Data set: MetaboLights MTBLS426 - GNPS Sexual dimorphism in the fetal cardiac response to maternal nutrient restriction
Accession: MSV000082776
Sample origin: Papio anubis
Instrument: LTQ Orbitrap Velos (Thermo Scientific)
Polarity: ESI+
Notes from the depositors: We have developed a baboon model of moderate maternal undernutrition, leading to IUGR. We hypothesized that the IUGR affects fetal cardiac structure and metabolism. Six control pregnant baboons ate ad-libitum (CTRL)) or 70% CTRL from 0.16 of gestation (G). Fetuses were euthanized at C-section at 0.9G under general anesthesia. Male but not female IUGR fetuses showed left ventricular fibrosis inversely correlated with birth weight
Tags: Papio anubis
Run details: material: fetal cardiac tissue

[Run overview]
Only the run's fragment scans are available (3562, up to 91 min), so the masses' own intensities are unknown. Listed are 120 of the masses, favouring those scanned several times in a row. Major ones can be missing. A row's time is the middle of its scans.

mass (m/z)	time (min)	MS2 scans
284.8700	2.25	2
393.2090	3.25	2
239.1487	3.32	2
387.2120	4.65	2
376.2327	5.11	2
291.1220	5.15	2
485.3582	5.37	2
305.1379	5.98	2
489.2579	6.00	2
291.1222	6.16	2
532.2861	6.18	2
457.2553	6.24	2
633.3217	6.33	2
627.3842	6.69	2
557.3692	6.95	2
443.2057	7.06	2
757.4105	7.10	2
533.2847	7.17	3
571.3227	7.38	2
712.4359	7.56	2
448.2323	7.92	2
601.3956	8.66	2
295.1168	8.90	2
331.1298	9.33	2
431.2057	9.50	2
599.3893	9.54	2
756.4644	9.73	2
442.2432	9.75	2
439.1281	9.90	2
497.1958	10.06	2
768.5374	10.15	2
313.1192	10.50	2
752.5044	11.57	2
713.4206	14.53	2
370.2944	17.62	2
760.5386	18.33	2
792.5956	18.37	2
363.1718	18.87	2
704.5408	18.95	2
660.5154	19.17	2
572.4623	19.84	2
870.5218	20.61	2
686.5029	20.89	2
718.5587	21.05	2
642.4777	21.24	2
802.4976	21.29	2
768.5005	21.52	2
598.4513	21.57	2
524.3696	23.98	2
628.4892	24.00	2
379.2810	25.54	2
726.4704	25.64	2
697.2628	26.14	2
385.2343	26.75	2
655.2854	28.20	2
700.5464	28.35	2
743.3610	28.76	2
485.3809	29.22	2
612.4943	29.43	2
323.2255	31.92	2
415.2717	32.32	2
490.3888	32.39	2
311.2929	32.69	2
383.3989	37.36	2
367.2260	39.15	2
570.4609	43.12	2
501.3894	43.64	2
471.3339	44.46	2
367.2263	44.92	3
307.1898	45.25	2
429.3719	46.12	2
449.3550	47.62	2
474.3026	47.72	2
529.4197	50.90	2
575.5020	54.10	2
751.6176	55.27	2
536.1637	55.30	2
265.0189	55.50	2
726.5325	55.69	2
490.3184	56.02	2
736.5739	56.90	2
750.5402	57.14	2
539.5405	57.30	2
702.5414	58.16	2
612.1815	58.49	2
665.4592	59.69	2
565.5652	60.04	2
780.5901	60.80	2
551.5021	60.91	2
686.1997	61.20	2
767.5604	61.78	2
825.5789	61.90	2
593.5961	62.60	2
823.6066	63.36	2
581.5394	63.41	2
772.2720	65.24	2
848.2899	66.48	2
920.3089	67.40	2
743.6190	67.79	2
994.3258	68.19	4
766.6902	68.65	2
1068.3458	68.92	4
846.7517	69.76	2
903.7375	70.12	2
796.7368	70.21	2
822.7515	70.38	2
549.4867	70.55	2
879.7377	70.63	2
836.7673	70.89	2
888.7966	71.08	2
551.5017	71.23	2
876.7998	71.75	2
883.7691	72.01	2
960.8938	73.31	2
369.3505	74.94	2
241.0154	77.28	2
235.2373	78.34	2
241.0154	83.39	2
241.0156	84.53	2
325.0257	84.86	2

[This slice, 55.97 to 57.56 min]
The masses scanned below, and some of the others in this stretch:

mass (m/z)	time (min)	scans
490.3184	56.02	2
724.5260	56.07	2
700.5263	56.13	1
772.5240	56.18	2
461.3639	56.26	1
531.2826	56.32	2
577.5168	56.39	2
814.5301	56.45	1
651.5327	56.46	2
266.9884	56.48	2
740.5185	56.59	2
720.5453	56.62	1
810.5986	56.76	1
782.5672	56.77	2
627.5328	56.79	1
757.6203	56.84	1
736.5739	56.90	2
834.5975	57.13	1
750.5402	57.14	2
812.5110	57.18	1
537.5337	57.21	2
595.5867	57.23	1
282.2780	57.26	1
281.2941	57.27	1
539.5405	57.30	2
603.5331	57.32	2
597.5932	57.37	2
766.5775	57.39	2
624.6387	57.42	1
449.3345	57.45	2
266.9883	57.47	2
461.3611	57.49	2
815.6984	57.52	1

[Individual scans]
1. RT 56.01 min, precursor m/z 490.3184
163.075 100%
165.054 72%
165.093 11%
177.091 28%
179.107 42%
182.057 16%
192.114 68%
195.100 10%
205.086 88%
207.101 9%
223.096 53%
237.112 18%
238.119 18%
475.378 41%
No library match. No formula scored well.

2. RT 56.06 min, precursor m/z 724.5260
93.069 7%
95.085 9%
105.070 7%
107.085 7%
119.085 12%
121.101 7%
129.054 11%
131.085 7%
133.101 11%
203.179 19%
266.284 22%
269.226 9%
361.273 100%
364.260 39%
Ion formula C41H75NO7P+; adduct and structure open.
Assigned peaks:
364.260 C18H39NO4P+
361.273 C23H37O3+
269.226 C20H29+
266.284 C18H36N+
203.179 C15H23+
133.101 C10H13+
131.085 C10H11+
129.054 C6H9O3+
121.101 C9H13+
119.085 C9H11+
107.085 C8H11+
105.070 C8H9+
95.085 C7H11+
93.069 C7H9+

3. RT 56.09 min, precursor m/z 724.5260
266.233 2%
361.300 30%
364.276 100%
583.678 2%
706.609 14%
Ion formula C41H75NO7P+; adduct and structure open. This scan alone may not settle the call.

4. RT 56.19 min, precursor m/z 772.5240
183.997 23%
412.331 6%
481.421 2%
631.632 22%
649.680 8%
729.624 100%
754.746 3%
Tentative composition C43H76NNaO7P+. This scan alone may not settle the call. Some main peaks are unassigned, so the spectrum may be mixed.

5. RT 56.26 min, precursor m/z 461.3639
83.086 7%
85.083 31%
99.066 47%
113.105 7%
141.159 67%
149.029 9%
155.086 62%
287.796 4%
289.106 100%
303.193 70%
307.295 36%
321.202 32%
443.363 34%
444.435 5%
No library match. No formula scored well. Fragments with one fitting formula: 155.086 C12H11+, 99.066 C3H7N4+, 83.086 C6H11+.

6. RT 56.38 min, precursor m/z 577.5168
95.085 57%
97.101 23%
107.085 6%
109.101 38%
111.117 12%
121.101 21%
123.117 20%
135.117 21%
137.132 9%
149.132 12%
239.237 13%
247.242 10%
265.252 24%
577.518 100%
Ion formula C37H69O4+; adduct and structure open.
Assigned peaks:
577.518 C37H69O4+ precursor
265.252 C18H33O+
247.242 C18H31+
239.237 C16H31O+
149.132 C11H17+
137.132 C10H17+
135.117 C10H15+
123.117 C9H15+
121.101 C9H13+
111.117 C8H15+
109.101 C8H13+
107.085 C8H11+
97.101 C7H13+
95.085 C7H11+

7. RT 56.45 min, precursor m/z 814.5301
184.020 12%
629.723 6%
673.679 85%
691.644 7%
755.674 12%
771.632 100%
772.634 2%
Tentative composition C45H78NNaO8P+. This scan alone may not settle the call. Some main peaks are unassigned, so the spectrum may be mixed.

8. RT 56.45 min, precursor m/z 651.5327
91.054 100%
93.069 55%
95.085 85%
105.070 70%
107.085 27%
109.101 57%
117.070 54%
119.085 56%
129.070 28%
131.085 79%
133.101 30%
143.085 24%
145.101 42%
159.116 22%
Likely formula C43H72O5 ([M+H-H2O]+, ion C43H71O4+).
Assigned peaks:
159.116 C12H15+
145.101 C11H13+
143.085 C11H11+
133.101 C10H13+
131.085 C10H11+
129.070 C10H9+
119.085 C9H11+
117.070 C9H9+
109.101 C8H13+
107.085 C8H11+
105.070 C8H9+
95.085 C7H11+
93.069 C7H9+
91.054 C7H7+

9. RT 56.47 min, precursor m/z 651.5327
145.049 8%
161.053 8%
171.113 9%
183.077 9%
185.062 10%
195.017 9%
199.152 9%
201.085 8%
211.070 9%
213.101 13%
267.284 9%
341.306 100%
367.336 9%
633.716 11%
Likely formula C43H72O5 ([M+H-H2O]+, ion C43H71O4+). Likely class: Glycerolipids. This scan alone may not settle the call.
Assigned peaks:
367.336 C27H43+
341.306 C21H41O3+
145.049 C6H9O4+

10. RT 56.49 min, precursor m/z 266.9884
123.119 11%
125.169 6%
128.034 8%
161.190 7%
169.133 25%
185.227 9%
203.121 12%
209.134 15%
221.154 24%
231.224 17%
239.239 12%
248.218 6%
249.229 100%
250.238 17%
Reads as inorganic or metal-containing ion. This scan alone may not settle the call.

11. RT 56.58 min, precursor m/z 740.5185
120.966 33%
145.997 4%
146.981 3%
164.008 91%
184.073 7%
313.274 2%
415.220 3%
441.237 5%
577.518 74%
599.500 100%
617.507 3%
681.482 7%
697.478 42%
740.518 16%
Ion formula C39H76NNaO8P+; adduct and structure open.
Assigned peaks:
740.518 C39H76NNaO8P+ precursor
697.478 C37H71NaO8P+ loss of C2H5N
599.500 C37H68NaO4+
441.237 C21H39NaO6P+
164.008 C2H8NNaO4P+

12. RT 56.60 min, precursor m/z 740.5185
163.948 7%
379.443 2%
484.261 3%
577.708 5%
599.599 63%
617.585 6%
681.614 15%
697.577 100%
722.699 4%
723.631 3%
Ion formula C39H76NNaO8P+; adduct and structure open. This scan alone may not settle the call. Some main peaks are unassigned, so the spectrum may be mixed.

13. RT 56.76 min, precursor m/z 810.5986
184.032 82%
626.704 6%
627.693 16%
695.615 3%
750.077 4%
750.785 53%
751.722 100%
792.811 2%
Ion formula C46H85NO8P+; adduct and structure open. Some main peaks are unassigned, so the spectrum may be mixed.

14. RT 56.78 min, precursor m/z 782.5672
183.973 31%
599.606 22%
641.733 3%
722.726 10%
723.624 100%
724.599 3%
Ion formula C42H82NNaO8P+; adduct and structure open. This scan alone may not settle the call. Some main peaks are unassigned, so the spectrum may be mixed.

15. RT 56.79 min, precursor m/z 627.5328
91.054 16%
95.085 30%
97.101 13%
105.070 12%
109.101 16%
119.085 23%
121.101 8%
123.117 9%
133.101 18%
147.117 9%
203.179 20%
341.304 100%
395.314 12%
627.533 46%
Likely formula C41H72O5 ([M+H-H2O]+, ion C41H71O4+).
Assigned peaks:
627.533 C41H71O4+ precursor
395.314 C24H43O4+
341.304 C21H41O3+
203.179 C15H23+
147.117 C11H15+
133.101 C10H13+
123.117 C9H15+
121.101 C9H13+
119.085 C9H11+
109.101 C8H13+
105.070 C8H9+
97.101 C7H13+
95.085 C7H11+
91.054 C7H7+

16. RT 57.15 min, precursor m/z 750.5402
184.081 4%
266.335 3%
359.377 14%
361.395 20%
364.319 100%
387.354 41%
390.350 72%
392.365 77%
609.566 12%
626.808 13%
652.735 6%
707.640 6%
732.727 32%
A weak lead: PE 38:4, C43H78NO8P, [M+H-H2O]+.
Assigned peaks:
364.319 C23H42NO2+

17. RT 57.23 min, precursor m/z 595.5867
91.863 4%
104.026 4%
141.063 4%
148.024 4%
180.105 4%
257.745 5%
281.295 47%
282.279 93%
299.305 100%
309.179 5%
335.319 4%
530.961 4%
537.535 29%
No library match. Ranked ion formulas (unconfirmed): C36H75N4O2+, score 0.29.

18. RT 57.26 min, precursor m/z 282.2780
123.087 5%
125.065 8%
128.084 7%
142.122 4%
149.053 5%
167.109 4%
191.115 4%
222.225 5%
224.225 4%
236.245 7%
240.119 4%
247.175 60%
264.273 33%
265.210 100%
Tentative composition C18H36NO+. Possibly formed in the source. Some main peaks are unassigned, so the spectrum may be mixed.

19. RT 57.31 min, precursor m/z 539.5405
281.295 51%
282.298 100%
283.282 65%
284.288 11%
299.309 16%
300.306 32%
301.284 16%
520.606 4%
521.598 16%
Tentative composition C34H69N2O2+. What was isolated is the M+2 isotope of that ion.

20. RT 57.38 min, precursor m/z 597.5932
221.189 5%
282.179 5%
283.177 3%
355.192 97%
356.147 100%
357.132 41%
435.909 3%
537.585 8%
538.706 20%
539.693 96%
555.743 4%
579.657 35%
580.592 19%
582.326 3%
Reads as siloxane background ion. This scan alone may not settle the call.

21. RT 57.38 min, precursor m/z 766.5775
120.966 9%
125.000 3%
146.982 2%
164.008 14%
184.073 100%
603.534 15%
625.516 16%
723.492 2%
Ion formula C44H81NO7P+; adduct and structure open.
Assigned peaks:
603.534 C39H71O4+
184.073 C5H15NO4P+

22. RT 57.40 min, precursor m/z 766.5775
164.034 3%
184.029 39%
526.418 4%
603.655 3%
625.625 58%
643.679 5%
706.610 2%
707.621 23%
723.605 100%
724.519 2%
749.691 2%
Ion formula C44H81NO7P+; adduct and structure open. This scan alone may not settle the call.

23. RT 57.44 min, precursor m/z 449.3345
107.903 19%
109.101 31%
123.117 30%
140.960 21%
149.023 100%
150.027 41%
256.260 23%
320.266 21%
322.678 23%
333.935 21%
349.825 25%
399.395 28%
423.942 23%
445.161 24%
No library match. No formula scored well. Fragments with one fitting formula: 123.117 C9H15+, 109.101 C8H13+.

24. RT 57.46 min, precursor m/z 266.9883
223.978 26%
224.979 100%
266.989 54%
Reads as inorganic or metal-containing ion.

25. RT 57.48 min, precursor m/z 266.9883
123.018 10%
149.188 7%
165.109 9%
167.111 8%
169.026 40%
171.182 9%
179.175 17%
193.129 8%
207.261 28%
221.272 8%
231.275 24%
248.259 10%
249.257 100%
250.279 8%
Reads as inorganic or metal-containing ion. This scan alone may not settle the call.

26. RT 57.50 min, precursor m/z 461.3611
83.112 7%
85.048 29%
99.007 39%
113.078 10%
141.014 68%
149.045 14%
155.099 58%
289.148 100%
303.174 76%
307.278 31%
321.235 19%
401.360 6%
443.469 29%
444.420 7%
Ion formula C29H49O4+; adduct and structure open. This scan alone may not settle the call. Some main peaks are unassigned, so the spectrum may be mixed.

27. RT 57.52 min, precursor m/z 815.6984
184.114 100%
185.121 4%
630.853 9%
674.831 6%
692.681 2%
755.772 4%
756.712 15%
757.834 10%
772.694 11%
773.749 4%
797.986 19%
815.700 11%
Tentative composition C47H96N2O6P+.

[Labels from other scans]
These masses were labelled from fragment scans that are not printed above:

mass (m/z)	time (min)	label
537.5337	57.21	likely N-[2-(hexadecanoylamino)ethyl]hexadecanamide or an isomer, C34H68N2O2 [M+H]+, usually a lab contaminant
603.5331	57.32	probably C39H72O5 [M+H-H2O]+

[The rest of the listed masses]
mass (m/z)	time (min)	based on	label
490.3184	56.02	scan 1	no label
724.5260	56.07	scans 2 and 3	C41H75NO7P+
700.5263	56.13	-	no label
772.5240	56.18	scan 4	tentatively C43H76NNaO7P+ (the spectrum may be mixed)
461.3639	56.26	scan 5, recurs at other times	no label (perhaps background, or a peak's tail)
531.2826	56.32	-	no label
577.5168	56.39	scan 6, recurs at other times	C37H69O4+ (perhaps background, or a peak's tail)
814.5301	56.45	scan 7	tentatively C45H78NNaO8P+ (the spectrum may be mixed)
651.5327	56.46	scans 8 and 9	probably C43H72O5 [M+H-H2O]+
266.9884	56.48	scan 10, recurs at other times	probably an inorganic or metal-containing ion (perhaps background, or a peak's tail)
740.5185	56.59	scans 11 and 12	C39H76NNaO8P+
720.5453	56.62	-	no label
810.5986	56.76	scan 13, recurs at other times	probably C46H85NO8P+ (the spectrum may be mixed) (perhaps background, or a peak's tail)
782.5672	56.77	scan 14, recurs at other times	probably C42H82NNaO8P+ (the spectrum may be mixed) (perhaps background, or a peak's tail)
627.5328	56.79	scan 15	probably C41H72O5 [M+H-H2O]+
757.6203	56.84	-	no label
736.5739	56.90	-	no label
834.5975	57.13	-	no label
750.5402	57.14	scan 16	tentatively PE 38:4, C43H78NO8P [M+H-H2O]+
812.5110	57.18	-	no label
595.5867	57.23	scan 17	no label
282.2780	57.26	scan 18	tentatively C18H36NO+ (the spectrum may be mixed)
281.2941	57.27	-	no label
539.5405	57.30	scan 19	perhaps an isotope peak of C34H69N2O2+
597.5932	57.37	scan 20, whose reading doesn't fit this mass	no label
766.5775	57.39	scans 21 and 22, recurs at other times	C44H81NO7P+ (perhaps background, or a peak's tail)
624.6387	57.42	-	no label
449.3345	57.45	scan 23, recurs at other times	no label (perhaps background, or a peak's tail)
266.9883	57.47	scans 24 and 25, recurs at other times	probably an inorganic or metal-containing ion (perhaps background, or a peak's tail)
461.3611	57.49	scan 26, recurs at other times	probably C29H49O4+ (the spectrum may be mixed) (perhaps background, or a peak's tail)
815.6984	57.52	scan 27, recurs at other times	tentatively C47H96N2O6P+ (perhaps background, or a peak's tail)